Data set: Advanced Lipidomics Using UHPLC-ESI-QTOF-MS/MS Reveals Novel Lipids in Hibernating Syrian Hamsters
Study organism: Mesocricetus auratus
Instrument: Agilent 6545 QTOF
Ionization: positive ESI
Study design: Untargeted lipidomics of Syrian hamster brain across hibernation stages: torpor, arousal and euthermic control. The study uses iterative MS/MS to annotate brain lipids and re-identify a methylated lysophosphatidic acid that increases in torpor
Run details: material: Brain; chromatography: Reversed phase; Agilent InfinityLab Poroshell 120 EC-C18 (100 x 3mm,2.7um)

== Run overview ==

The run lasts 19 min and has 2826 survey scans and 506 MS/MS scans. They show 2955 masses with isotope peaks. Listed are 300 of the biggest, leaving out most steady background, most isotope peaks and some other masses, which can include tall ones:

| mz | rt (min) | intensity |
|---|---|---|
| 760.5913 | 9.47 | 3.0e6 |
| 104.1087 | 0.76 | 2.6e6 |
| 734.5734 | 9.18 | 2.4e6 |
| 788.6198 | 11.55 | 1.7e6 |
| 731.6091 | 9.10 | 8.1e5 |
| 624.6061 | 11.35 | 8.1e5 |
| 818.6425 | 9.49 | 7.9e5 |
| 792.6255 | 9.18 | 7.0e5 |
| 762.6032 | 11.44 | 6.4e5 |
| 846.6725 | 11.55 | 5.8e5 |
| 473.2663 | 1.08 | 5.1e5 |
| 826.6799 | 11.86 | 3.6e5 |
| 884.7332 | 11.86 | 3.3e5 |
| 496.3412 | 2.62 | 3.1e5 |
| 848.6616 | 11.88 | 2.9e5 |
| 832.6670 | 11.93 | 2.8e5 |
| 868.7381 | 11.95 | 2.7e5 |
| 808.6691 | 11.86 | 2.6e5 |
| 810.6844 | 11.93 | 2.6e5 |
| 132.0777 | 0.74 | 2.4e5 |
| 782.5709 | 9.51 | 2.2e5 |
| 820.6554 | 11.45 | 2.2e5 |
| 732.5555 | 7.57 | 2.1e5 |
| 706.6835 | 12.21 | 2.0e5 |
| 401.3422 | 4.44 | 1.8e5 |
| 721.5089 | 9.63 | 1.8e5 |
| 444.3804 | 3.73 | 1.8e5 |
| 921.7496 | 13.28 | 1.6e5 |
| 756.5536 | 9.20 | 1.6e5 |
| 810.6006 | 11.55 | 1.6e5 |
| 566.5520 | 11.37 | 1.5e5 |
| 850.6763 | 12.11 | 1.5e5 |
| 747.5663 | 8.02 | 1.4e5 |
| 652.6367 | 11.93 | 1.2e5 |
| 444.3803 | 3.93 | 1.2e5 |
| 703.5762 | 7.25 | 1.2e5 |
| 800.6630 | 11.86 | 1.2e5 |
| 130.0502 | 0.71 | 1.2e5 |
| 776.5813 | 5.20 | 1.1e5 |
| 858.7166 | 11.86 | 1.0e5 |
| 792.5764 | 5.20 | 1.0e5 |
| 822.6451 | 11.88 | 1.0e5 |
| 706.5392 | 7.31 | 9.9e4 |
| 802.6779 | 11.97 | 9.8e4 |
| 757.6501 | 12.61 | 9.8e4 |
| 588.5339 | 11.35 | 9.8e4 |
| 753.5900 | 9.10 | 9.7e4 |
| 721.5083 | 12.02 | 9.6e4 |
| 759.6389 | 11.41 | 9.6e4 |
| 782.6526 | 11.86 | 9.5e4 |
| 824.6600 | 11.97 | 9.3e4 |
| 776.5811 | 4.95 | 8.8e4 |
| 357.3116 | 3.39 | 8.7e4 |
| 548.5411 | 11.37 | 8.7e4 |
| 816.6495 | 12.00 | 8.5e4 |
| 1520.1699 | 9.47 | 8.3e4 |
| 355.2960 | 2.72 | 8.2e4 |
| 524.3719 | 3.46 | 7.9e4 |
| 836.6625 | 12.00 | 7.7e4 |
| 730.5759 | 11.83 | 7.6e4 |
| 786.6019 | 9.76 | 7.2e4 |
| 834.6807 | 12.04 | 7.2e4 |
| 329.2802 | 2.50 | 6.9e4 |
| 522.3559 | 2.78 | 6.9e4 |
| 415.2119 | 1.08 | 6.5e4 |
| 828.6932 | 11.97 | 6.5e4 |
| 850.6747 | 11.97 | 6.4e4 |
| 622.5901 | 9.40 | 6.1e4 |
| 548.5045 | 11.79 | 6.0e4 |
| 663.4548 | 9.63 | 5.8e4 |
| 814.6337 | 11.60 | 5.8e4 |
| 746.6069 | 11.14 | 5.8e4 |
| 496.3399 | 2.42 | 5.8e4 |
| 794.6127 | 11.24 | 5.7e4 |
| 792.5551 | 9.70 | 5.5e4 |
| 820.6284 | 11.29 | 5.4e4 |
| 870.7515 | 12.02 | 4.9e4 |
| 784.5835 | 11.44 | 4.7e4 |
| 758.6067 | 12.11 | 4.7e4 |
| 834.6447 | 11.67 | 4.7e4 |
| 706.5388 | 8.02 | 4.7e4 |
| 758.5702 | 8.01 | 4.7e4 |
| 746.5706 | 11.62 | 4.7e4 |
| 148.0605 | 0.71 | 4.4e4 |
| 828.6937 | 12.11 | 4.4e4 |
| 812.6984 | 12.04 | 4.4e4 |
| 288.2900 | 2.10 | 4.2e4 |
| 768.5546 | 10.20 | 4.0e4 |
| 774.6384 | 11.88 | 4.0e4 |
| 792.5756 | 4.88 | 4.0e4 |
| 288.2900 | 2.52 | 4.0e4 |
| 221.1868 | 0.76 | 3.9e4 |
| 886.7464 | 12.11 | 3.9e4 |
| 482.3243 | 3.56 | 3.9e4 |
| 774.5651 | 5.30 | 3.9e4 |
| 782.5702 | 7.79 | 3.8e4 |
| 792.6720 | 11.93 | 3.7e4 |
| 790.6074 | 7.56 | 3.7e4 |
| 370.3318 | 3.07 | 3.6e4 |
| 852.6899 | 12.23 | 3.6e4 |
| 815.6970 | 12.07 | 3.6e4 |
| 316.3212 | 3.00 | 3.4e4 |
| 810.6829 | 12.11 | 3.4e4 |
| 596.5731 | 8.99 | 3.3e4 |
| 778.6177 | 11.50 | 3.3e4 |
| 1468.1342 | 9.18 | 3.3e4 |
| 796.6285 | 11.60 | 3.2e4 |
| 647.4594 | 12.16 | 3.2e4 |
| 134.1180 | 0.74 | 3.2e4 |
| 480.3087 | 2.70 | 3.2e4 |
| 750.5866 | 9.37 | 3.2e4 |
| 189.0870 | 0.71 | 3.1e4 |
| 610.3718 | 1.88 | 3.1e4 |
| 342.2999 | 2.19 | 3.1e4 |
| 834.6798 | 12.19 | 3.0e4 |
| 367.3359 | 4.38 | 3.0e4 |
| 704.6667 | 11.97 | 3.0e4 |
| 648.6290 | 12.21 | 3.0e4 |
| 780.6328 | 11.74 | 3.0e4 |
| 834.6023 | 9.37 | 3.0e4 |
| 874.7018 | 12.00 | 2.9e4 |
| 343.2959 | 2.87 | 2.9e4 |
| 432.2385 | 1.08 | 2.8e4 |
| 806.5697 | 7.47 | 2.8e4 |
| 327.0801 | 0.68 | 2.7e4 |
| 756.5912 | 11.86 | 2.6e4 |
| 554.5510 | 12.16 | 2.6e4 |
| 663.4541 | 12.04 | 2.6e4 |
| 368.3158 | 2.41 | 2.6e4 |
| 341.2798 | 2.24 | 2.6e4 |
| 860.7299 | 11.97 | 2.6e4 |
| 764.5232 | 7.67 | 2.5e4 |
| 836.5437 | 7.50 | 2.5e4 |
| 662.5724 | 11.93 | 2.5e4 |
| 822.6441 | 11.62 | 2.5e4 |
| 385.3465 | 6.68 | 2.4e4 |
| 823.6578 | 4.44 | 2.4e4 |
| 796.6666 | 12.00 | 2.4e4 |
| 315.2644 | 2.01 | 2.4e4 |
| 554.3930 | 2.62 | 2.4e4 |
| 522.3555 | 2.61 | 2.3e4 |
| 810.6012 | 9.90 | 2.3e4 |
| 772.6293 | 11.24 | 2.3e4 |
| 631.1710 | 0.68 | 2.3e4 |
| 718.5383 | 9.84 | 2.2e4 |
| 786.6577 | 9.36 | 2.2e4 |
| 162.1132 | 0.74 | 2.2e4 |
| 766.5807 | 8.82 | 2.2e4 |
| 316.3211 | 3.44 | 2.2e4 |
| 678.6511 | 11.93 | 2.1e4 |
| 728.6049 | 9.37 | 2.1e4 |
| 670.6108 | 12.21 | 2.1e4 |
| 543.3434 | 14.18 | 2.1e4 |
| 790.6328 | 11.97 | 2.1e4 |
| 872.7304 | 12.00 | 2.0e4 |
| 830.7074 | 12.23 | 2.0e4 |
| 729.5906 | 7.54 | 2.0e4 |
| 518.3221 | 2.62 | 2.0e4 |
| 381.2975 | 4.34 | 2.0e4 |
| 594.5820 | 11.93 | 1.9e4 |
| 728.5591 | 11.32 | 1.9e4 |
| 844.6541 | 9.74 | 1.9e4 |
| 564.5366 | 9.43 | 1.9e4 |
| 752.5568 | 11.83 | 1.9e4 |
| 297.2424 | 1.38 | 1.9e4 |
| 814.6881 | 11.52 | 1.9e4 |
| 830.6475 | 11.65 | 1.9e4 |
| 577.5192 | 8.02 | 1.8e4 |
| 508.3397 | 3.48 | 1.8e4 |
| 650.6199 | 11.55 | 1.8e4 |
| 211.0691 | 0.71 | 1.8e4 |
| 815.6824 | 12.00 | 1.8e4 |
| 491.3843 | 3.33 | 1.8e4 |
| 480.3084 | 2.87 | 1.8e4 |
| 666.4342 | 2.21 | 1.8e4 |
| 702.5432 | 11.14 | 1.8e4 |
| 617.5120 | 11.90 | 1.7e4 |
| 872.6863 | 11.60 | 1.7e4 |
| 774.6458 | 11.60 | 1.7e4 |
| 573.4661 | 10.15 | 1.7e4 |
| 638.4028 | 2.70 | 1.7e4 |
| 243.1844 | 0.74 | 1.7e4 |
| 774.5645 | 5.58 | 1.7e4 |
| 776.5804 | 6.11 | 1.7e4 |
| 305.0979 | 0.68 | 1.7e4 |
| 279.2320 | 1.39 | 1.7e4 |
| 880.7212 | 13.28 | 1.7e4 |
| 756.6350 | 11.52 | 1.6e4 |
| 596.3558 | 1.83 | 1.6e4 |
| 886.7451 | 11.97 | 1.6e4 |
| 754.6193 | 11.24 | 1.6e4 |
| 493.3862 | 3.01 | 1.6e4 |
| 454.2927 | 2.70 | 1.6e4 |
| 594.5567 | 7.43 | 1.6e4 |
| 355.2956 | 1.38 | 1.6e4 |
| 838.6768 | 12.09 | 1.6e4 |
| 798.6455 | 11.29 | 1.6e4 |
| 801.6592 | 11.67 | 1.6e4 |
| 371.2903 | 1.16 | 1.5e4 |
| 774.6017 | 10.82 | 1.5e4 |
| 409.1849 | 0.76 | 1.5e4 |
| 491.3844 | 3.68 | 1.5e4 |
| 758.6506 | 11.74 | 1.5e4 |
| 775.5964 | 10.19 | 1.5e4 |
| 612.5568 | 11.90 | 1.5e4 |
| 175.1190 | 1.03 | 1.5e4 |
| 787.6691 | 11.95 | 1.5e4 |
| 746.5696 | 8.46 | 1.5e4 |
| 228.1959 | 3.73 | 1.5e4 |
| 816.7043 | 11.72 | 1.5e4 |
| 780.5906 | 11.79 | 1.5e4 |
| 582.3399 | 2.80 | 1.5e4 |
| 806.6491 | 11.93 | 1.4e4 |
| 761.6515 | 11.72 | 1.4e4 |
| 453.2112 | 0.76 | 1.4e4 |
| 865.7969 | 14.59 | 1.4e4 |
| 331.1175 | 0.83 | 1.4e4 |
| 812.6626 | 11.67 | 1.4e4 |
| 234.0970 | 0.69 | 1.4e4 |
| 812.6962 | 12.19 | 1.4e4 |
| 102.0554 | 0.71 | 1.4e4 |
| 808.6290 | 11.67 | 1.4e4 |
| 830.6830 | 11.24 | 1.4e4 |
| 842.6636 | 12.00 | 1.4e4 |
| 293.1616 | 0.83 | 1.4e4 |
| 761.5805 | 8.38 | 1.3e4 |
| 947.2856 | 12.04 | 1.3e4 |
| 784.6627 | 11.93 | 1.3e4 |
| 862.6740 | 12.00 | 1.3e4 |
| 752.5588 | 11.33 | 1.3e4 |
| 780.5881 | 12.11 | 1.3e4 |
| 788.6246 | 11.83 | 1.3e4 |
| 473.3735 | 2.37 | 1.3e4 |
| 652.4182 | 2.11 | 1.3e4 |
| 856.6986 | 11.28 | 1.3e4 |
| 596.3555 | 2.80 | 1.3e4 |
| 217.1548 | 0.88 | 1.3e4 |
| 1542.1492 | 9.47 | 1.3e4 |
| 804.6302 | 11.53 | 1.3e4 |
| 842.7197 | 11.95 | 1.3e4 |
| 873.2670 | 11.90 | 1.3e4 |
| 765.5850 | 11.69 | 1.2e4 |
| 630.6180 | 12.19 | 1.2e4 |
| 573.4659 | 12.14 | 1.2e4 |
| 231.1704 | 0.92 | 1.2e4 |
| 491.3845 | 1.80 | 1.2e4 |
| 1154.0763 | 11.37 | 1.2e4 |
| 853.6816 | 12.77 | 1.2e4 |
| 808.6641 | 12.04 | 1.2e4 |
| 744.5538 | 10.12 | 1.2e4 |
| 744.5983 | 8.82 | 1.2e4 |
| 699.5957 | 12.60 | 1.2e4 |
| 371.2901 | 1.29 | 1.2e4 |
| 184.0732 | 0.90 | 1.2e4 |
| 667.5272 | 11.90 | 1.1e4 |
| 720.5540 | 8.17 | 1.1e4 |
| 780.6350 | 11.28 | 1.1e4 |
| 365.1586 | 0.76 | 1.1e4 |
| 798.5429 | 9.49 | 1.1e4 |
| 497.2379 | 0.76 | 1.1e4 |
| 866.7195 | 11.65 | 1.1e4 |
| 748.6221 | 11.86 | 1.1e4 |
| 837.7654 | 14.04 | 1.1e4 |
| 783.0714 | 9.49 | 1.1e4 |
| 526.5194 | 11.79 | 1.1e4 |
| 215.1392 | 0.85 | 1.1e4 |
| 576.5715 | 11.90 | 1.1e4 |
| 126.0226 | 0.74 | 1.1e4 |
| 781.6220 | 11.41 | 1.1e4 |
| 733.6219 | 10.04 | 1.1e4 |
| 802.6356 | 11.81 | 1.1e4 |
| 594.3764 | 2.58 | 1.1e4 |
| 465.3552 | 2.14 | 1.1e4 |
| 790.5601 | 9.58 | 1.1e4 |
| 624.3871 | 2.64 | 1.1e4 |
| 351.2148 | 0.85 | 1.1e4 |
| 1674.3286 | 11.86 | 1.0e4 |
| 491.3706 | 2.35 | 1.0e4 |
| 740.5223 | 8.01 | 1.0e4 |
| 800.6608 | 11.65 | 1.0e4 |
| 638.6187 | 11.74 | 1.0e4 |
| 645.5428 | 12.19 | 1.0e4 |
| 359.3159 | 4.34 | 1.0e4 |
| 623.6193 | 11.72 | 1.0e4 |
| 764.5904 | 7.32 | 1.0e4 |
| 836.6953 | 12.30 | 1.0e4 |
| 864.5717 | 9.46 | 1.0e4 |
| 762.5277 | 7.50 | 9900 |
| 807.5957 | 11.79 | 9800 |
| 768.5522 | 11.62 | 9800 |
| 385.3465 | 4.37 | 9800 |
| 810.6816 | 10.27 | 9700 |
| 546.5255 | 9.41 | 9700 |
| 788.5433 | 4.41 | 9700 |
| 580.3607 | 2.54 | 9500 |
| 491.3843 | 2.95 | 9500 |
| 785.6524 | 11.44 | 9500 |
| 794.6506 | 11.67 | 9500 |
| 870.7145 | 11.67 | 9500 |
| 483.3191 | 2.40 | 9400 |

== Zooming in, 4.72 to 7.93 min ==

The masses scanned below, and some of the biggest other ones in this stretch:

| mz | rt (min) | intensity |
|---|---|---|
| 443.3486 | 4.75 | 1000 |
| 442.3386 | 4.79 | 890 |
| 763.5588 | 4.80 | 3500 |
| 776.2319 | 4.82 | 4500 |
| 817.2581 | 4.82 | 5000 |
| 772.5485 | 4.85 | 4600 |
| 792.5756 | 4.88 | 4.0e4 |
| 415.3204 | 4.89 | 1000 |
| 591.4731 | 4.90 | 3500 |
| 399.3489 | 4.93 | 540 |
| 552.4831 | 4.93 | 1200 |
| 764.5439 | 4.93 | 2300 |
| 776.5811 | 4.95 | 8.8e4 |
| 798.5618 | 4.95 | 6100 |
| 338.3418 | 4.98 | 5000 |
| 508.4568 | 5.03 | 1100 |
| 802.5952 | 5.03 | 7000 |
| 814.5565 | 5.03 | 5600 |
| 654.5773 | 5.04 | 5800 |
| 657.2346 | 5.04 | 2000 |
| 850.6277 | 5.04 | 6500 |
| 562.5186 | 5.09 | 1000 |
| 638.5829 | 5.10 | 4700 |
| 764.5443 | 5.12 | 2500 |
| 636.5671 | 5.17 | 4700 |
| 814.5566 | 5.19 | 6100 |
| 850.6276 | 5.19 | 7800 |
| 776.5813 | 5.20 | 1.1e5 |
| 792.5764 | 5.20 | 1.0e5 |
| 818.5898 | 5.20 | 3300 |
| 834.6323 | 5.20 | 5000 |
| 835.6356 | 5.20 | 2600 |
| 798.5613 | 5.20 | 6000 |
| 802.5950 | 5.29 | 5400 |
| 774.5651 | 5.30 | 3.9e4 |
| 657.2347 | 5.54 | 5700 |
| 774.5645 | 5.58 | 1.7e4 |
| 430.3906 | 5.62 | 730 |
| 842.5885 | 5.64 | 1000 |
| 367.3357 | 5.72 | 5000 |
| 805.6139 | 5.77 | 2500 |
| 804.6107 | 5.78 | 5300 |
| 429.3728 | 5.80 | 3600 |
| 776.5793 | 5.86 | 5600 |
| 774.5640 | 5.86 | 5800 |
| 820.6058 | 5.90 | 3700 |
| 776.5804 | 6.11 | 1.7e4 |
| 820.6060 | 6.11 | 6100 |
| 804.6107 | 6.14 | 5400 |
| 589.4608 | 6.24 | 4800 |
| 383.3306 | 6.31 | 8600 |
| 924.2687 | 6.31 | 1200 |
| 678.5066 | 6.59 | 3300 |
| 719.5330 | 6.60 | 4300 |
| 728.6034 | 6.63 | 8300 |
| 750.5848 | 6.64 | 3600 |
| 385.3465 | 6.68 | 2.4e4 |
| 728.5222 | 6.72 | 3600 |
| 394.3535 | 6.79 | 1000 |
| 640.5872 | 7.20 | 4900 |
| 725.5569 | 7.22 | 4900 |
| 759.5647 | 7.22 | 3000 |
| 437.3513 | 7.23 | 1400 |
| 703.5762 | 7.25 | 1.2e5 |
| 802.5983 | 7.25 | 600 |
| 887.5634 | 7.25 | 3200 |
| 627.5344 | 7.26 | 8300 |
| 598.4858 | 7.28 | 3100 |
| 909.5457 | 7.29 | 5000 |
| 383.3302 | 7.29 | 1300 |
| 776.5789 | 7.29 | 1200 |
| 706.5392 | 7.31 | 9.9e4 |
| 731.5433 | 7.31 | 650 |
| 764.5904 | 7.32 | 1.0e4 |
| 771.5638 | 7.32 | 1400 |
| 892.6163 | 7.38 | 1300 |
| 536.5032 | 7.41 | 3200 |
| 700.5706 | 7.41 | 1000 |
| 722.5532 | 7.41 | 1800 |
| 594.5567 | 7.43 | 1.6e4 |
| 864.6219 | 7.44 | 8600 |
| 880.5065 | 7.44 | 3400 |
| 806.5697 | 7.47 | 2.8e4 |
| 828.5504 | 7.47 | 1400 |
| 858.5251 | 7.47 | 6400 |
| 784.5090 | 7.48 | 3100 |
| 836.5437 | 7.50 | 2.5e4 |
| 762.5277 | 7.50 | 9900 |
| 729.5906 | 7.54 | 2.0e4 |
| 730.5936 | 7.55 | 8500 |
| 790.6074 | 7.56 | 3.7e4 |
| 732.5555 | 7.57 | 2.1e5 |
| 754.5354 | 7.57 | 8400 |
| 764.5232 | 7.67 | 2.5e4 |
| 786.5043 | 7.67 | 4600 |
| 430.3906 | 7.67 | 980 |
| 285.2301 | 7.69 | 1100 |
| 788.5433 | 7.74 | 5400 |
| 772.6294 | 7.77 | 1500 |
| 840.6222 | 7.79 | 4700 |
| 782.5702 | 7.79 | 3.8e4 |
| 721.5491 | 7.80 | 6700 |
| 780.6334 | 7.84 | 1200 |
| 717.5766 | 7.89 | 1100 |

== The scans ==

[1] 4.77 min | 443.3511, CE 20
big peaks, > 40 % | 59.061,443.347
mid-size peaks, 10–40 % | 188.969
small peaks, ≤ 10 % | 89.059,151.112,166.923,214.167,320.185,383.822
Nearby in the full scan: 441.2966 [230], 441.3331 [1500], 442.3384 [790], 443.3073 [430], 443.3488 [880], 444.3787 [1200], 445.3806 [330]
Low-mass fragments fit 89.059 C4H9O2+, 59.061 C2H7N2+.

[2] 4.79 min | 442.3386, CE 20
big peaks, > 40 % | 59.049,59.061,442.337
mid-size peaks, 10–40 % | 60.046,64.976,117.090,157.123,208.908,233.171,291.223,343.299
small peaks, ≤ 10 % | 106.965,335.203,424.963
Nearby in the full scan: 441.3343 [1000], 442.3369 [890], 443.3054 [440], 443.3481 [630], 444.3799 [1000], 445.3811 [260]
Low-mass fragments fit 60.046 C2H6NO+, 59.061 C2H7N2+, 59.049 C3H7O+.

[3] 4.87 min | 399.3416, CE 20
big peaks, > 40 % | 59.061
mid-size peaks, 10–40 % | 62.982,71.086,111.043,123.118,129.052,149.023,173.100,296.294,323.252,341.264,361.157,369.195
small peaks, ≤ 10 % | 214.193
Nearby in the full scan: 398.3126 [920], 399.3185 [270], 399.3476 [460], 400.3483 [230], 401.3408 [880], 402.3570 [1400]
Low-mass fragments fit 123.118 C9H15+, 71.086 C5H11+, 59.061 C2H7N2+.

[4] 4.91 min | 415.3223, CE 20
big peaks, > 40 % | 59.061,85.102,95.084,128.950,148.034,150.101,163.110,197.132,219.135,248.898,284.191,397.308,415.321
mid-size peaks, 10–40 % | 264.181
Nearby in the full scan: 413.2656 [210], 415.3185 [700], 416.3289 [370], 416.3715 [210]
Mass differences fit H2O to 397.308. Low-mass fragments fit 85.102 C6H13+, 59.061 C2H7N2+.

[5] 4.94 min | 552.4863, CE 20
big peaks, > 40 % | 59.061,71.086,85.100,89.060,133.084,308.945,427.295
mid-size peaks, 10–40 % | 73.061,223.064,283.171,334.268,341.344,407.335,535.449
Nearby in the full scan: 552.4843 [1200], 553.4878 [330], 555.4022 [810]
Low-mass fragments fit 89.060 C4H9O2+, 85.100 C6H13+, 71.086 C5H11+, 59.061 C2H7N2+. Possible markers: 89.060 (polyethylene glycol unit).

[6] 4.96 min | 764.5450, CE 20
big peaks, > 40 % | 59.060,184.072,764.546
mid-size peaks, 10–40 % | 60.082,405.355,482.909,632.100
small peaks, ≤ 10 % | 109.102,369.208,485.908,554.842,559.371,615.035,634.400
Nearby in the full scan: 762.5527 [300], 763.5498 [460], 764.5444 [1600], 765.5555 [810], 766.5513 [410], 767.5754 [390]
Low-mass fragments fit 109.102 C8H13+, 60.082 C3H10N+, 59.060 C2H7N2+.

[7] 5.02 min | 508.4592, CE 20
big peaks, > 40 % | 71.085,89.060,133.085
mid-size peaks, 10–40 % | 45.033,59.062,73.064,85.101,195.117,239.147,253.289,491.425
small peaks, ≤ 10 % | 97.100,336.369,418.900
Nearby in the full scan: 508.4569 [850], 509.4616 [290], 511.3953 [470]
Likely formula C28H58O6 ([M+NH4]+, ion C28H62NO6+). (p = 0.90). Likely class: Organooxygen compounds.
Assigned peaks: 45.033 = C2H5O+; 71.085 = C5H11+; 73.064 = C4H9O+; 85.101 = C6H13+; 97.100 = C7H13+; 239.147 = C10H23O6+; 253.289 = C18H37+; 491.425 = C28H59O6+ (NH3 lost)
Ranked candidates for C28H58O6 [M+NH4]+: 2-[2-[2-[2-(2-octadecoxyethoxy)ethoxy]ethoxy]ethoxy]ethanol, CCCCCCCCCCCCCCCCCCOCCOCCOCCOCCOCCO 0.48; other 0.52

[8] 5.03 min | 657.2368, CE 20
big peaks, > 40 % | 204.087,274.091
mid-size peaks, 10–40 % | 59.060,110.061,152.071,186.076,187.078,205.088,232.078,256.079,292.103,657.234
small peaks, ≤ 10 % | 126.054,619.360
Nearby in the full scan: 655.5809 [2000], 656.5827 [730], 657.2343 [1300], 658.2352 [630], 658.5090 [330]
Ion formula C25H41N2O18+; adduct and structure open. (p = 0.99). Likely class: Organooxygen compounds.
Assigned peaks: 59.060 = C2H7N2+; 110.061 = C6H8NO+; 126.054 = C6H8NO2+; 152.071 = C8H10NO2+; 186.076 = C8H12NO4+; 204.087 = C8H14NO5+; 232.078 = C16H10NO+; 256.079 = C11H14NO6+; 274.091 = C11H16NO7+; 292.103 = C11H18NO8+; 657.234 = C25H41N2O18+ (precursor)

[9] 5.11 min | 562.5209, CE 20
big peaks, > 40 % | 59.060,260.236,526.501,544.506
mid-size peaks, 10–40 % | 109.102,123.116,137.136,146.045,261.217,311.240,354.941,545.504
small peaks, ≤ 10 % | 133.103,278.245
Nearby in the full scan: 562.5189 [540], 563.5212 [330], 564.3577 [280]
Tentatively the lipid Cer 36:3;O2 (C36H67NO3, [M+H]+). (p = 0.70).
Assigned peaks: 109.102 = C8H13+; 123.116 = C9H15+; 260.236 = C18H30N+; 278.245 = C18H32NO+; 526.501 = C36H64NO+ (2 H2O lost); 544.506 = C36H66NO2+ (H2O lost)

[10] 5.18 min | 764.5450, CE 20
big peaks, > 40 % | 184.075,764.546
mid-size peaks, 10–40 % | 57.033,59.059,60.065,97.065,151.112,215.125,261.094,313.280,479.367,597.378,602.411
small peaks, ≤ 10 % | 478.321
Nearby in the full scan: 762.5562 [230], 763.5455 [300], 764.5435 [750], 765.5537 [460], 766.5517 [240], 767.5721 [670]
Ion formula probably C40H79NO10P+. (p = 0.68).
Assigned peaks: 57.033 = C3H5O+; 97.065 = C6H9O+; 151.112 = C10H15O+; 184.075 = C12H10NO+; 479.367 = C29H51O5+; 597.378 = C29H58O10P+; 602.411 = C32H61NO7P+; 764.546 = C40H79NO10P+ (precursor)

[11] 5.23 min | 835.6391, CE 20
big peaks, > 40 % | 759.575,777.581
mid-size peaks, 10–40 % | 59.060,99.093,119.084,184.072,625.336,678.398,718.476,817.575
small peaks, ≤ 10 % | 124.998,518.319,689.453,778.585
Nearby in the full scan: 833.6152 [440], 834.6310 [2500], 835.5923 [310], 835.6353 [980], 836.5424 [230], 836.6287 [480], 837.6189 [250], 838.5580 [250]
Low-mass fragments fit 99.093 C5H11N2+, 59.060 C2H7N2+.

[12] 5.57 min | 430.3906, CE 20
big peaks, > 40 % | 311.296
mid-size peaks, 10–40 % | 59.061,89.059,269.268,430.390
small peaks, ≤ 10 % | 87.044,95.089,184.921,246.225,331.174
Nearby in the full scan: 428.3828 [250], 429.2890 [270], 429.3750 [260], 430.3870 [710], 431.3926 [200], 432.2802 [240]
Low-mass fragments fit 89.059 C4H9O2+, 87.044 C4H7O2+, 59.061 C2H7N2+. Possible markers: 89.059 (polyethylene glycol unit).

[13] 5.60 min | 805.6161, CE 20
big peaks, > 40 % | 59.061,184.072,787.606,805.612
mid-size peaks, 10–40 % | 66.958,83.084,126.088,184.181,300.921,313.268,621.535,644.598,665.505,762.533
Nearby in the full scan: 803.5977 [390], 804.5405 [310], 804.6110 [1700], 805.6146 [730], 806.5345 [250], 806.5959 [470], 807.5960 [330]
Ion formula probably C44H87NO9P+. The selected precursor is its M+1 isotope peak. (p = 0.57)

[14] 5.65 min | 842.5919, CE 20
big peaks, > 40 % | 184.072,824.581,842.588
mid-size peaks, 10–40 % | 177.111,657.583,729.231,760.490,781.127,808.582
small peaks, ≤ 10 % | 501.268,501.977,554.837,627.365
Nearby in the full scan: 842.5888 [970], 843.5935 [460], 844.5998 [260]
Ion formula probably C44H86NNaO10P+. (p = 0.81). Likely class: Glycerophospholipids. This ion alone may not settle the call.
Assigned peaks: 627.365 = C31H57NaO9P+; 824.581 = C44H84NNaO9P+ (H2O lost); 842.588 = C44H86NNaO10P+ (precursor)

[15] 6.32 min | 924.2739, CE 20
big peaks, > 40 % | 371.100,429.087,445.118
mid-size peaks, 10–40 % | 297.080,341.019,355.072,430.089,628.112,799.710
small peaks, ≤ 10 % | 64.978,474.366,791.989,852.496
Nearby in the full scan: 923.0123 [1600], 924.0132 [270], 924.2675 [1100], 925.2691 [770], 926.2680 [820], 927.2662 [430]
Likely siloxane background ion. (p = 0.95)

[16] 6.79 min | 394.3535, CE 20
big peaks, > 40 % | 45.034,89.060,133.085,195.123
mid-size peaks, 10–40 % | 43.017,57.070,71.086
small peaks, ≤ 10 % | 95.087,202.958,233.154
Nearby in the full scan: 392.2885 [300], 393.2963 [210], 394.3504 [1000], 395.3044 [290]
Ion formula probably C21H48NO5+. The call may need more than this one scan. (p = 0.80).
Assigned peaks: 43.017 = C2H3O+; 45.034 = C2H5O+; 57.070 = C4H9+; 71.086 = C5H11+; 95.087 = C7H11+; 195.123 = C8H19O5+
Ranked candidates for C21H44O5 [M+NH4]+: 2-[2-[2-(2-tridecoxyethoxy)ethoxy]ethoxy]ethanol, CCCCCCCCCCCCCOCCOCCOCCOCCO 0.11; other 0.89

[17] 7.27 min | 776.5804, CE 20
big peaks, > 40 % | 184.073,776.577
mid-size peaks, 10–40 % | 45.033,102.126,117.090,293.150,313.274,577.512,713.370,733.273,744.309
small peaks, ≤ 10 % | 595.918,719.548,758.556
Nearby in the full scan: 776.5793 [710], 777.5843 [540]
Low-mass fragments fit 102.126 C6H16N+, 45.033 C2H5O+.

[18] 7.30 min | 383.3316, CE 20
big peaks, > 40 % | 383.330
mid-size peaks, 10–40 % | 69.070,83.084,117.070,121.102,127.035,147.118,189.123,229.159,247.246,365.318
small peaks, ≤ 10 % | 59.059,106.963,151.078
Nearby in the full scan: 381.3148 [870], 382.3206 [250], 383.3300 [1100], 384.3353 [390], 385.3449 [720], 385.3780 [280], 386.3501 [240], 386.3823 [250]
Ion formula probably C27H43O+. (p = 0.53).
Assigned peaks: 69.070 = C5H9+; 83.084 = C6H11+; 117.070 = C9H9+; 121.102 = C9H13+; 147.118 = C11H15+; 229.159 = C16H21O+; 365.318 = C27H41+ (H2O lost); 383.330 = C27H43O+ (precursor)
Ranked candidates for C27H42O [M+H]+: 7-dehydrodesmosterol, CC(C)=CCCC(C)C1CCC2C3=CC=C4CC(O)CCC4(C)C3CCC21C 0.39; other 0.61

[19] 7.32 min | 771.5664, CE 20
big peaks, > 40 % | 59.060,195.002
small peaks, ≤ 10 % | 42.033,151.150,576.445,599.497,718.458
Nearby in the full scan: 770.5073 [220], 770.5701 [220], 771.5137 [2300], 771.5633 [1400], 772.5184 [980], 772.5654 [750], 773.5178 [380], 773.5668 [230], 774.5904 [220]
Low-mass fragments fit 59.060 C2H7N2+, 42.033 C2H4N+. The spectrum may be mixed.

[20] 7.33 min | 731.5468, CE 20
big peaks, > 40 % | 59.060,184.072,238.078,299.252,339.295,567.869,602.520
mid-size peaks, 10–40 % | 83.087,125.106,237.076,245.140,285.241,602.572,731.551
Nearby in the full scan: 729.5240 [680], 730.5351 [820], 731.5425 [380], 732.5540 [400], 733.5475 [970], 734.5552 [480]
Low-mass fragments fit 83.087 C6H11+, 59.060 C2H7N2+.

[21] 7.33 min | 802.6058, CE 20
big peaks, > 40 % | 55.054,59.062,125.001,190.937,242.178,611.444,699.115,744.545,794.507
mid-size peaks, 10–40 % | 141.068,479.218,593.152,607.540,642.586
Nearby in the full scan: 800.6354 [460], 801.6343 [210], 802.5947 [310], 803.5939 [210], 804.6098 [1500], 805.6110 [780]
Low-mass fragments fit 59.062 C2H7N2+, 55.054 C4H7+.

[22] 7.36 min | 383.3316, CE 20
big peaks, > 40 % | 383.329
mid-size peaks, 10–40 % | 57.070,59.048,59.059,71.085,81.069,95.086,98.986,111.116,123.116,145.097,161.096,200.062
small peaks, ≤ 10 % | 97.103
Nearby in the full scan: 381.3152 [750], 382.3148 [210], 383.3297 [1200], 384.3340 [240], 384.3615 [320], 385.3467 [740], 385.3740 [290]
Ion formula probably C27H43O+. The call may need more than this one scan. (p = 0.64).
Assigned peaks: 57.070 = C4H9+; 59.048 = C3H7O+; 71.085 = C5H11+; 81.069 = C6H9+; 95.086 = C7H11+; 111.116 = C8H15+; 123.116 = C9H15+; 161.096 = C11H13O+; 383.329 = C27H43O+ (precursor)
Ranked candidates for C27H42O [M+H]+: 3,5-cholestadien-7-one, CC(C)CCCC(C)C1CCC2C3C(=O)C=C4C=CCCC4(C)C3CCC12C 0.11; Cholest-4,6-Dien-3-One, CC(C)CCCC(C)C1CCC2C3C=CC4=CC(=O)CCC4(C)C3CCC12C 0.05; other 0.84

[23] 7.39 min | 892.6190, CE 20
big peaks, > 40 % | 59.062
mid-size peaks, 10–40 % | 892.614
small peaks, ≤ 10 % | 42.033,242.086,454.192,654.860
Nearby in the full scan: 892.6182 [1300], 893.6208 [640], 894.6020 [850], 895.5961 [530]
Low-mass fragments fit 59.062 C2H7N2+, 42.033 C2H4N+.

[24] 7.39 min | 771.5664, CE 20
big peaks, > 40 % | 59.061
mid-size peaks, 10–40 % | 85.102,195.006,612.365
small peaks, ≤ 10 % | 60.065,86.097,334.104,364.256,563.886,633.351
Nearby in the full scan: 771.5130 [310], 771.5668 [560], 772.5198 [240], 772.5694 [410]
Low-mass fragments fit 86.097 C5H12N+, 85.102 C6H13+, 59.061 C2H7N2+.

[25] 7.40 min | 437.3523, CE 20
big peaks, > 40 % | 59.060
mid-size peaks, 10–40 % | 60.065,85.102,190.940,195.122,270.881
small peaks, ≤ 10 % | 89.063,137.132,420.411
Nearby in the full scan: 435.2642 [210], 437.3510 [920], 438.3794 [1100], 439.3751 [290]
Low-mass fragments fit 85.102 C6H13+, 59.060 C2H7N2+.

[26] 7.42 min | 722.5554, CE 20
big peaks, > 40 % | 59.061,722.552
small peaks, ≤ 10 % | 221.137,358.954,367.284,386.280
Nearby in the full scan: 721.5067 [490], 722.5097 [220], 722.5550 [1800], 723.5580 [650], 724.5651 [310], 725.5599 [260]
Ion formula C40H77NNaO8+; adduct and structure open. This ion alone may not settle the call.

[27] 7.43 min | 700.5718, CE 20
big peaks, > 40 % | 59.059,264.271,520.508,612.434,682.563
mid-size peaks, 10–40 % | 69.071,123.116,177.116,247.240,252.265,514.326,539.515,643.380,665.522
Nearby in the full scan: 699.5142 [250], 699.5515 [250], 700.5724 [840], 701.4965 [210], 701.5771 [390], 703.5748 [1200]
[M+H]+ of HexCer 18:1;O2/16:0, C40H77NO8 (rule-based lipid annotation).
Assigned peaks: 69.071 = C5H9+; 123.116 = C9H15+; 247.240 = C18H31+; 252.265 = C17H34N+; 264.271 = C18H34N+; 520.508 = C34H66NO2+; 539.515 = C38H67O+; 682.563 = C40H76NO7+ (H2O lost)

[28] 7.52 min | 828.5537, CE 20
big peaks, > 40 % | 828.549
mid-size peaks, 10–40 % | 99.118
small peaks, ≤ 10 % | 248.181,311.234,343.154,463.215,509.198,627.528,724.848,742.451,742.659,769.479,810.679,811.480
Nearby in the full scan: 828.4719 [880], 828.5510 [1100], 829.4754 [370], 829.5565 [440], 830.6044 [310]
Ion formula probably C46H80NNaO8P+. This scan alone may not settle the call.

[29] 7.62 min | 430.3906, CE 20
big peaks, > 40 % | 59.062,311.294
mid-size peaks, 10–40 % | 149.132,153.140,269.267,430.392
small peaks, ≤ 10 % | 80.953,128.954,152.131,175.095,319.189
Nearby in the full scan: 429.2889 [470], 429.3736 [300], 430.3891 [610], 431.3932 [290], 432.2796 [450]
Low-mass fragments fit 153.140 C9H17N2+, 59.062 C2H7N2+.

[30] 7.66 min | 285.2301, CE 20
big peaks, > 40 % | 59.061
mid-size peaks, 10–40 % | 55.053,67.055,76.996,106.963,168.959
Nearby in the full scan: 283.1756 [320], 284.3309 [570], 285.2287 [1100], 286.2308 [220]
Low-mass fragments fit 67.055 C5H7+, 59.061 C2H7N2+, 55.053 C4H7+.

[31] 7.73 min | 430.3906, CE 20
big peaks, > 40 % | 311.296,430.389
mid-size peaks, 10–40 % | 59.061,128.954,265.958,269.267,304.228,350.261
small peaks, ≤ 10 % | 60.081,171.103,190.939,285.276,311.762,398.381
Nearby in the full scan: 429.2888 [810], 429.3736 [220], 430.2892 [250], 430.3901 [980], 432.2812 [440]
Low-mass fragments fit 60.081 C3H10N+, 59.061 C2H7N2+. Ranked ion formulas (unconfirmed): C25H52NO4+, score 0.23.

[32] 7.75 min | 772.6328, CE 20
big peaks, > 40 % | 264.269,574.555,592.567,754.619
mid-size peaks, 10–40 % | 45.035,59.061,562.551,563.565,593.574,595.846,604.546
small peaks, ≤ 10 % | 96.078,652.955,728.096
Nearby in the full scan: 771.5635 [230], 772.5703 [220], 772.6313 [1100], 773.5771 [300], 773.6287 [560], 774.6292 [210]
Lipid HexCer 38:1;O3 (C44H85NO9, [M+H]+); chains and positions are not fixed. (p = 0.92).
Assigned peaks: 45.035 = C2H5O+; 264.269 = C18H34N+; 562.551 = C37H72NO2+; 574.555 = C38H72NO2+; 592.567 = C38H74NO3+; 604.546 = C35H74NO6+; 754.619 = C44H84NO8+ (H2O lost)

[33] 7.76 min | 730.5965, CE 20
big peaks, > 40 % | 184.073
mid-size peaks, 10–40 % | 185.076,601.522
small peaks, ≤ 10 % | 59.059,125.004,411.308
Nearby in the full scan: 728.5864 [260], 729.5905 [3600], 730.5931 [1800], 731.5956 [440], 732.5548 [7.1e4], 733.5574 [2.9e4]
Likely the lipid SM 36:2;O2 (C41H81N2O6P, [M+H]+). The selected precursor is its M+1 isotope peak. (p = 0.81)

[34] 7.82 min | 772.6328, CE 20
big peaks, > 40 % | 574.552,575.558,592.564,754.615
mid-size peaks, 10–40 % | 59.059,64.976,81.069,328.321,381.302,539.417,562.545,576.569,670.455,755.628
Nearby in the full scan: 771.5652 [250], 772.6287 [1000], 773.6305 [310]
Likely the lipid HexCer 38:1;O3 (C44H85NO9, [M+H]+). (p = 0.74).
Assigned peaks: 81.069 = C6H9+; 328.321 = C20H42NO2+; 381.302 = C23H41O4+; 539.417 = C28H59O9+; 574.552 = C38H72NO2+; 576.569 = C38H74NO2+; 592.564 = C38H74NO3+; 754.615 = C44H84NO8+ (H2O lost)

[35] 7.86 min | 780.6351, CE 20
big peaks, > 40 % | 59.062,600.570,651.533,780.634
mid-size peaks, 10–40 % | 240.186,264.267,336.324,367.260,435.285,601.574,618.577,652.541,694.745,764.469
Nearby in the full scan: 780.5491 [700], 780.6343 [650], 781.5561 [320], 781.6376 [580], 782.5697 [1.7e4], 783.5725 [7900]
Tentatively the lipid HexCer 40:2;O3 (C46H87NO9, [M+H-H2O]+). (p = 0.57) The spectrum may be mixed.
Assigned peaks: 264.267 = C18H34N+; 336.324 = C22H42NO+; 367.260 = C25H35O2+; 600.570 = C40H74NO2+; 618.577 = C40H76NO3+; 651.533 = C43H71O4+; 780.634 = C46H86NO8+ (precursor)

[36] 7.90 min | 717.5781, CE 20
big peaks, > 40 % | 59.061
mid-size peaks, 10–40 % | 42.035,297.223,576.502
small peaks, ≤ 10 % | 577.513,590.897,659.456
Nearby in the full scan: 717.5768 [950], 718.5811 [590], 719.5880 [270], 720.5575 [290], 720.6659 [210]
Low-mass fragments fit 59.061 C2H7N2+, 42.035 C2H4N+.

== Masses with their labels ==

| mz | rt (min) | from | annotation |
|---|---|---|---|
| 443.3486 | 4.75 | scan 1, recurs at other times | unassigned (perhaps background, or a peak's tail) |
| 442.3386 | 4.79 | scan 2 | unassigned |
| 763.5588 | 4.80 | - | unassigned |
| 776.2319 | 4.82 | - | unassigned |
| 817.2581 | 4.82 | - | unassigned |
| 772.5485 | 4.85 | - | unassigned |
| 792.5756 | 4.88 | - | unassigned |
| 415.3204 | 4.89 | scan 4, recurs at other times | unassigned (perhaps background, or a peak's tail) |
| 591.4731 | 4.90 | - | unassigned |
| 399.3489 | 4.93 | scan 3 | unassigned |
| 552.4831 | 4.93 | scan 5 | unassigned |
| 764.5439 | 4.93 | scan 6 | unassigned |
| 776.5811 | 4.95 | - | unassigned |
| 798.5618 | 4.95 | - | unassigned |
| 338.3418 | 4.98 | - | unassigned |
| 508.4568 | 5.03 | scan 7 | probably C28H58O6 [M+NH4]+ |
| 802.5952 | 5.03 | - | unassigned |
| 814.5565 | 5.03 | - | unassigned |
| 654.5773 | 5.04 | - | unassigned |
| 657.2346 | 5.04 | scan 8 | C25H41N2O18+ |
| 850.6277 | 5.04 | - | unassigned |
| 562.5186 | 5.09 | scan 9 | tentatively Cer 36:3;O2, C36H67NO3 [M+H]+ |
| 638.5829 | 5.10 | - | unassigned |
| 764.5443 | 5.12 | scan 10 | tentatively C40H79NO10P+ |
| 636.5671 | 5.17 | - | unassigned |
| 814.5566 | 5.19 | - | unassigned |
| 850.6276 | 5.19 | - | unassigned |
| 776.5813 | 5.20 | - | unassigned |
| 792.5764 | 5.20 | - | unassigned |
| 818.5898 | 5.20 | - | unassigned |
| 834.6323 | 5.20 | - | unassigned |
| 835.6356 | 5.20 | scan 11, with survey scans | probably an isotope peak of 834.6323 |
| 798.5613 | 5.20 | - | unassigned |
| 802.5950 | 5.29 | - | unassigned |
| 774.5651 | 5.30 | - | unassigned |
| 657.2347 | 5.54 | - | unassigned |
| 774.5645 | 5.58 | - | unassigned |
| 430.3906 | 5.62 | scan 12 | unassigned |
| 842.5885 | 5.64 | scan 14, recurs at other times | tentatively C44H86NNaO10P+ (perhaps background, or a peak's tail) |
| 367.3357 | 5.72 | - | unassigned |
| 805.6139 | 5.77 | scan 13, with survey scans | probably an isotope peak of 804.6107 |
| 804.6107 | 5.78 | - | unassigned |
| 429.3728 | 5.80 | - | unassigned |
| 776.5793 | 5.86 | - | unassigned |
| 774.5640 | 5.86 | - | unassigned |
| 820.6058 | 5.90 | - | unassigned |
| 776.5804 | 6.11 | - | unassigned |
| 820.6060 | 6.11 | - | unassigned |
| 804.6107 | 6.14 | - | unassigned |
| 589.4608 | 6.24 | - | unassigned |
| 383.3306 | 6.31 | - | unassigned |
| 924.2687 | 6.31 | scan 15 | probably a siloxane background ion |
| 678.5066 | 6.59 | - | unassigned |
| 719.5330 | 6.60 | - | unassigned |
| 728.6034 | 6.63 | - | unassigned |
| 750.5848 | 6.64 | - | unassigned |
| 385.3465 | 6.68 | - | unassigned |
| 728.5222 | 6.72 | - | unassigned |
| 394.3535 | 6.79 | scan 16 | tentatively C21H48NO5+ |
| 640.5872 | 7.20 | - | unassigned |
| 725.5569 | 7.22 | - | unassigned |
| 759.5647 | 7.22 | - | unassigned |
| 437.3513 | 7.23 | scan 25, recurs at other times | unassigned (perhaps background, or a peak's tail) |
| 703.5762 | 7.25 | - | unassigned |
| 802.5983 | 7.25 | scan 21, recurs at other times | unassigned (perhaps background, or a peak's tail) |
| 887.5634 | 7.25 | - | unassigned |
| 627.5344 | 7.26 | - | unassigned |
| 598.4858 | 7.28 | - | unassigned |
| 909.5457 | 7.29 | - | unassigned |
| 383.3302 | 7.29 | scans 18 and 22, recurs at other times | tentatively C27H43O+ (perhaps background, or a peak's tail) |
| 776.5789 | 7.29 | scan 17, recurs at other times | unassigned (perhaps background, or a peak's tail) |
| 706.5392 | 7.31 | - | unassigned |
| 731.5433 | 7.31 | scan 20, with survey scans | probably an isotope peak of 730.5357 |
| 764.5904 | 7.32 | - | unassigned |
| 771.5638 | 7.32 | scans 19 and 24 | unassigned |
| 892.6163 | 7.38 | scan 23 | unassigned |
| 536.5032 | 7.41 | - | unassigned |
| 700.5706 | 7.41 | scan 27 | HexCer 18:1;O2/16:0, C40H77NO8 [M+H]+ |
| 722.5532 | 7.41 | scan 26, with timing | probably [M+Na]+ of the molecule that gives 700.5706 (HexCer 18:1;O2/16:0) |
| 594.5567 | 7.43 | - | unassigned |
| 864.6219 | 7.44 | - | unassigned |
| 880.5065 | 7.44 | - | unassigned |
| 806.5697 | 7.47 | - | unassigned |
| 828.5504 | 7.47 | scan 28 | tentatively C46H80NNaO8P+ |
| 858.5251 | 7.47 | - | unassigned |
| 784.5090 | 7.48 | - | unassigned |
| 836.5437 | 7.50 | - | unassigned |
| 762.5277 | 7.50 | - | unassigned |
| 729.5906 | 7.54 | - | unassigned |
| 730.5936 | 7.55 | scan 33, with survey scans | probably an isotope peak of 729.5906 |
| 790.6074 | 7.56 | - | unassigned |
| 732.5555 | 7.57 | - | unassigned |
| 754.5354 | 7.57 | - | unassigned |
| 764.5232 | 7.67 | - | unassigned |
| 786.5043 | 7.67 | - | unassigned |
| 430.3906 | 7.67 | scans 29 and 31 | unassigned |
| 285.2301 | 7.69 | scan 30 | unassigned |
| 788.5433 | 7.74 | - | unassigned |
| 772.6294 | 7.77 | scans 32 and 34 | HexCer 38:1;O3, C44H85NO9 [M+H]+ |
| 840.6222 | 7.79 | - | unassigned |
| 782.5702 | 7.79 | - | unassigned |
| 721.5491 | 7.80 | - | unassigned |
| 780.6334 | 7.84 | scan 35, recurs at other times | tentatively HexCer 40:2;O3, C46H87NO9 [M+H-H2O]+ (the spectrum may be mixed) (perhaps background, or a peak's tail) |
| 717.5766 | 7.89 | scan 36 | unassigned |

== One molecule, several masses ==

- At 7.41 min, 2 masses probably come from one molecule, HexCer 18:1;O2/16:0 (C40H77NO8): 700.5706 [M+H]+ and 722.5532 [M+Na]+.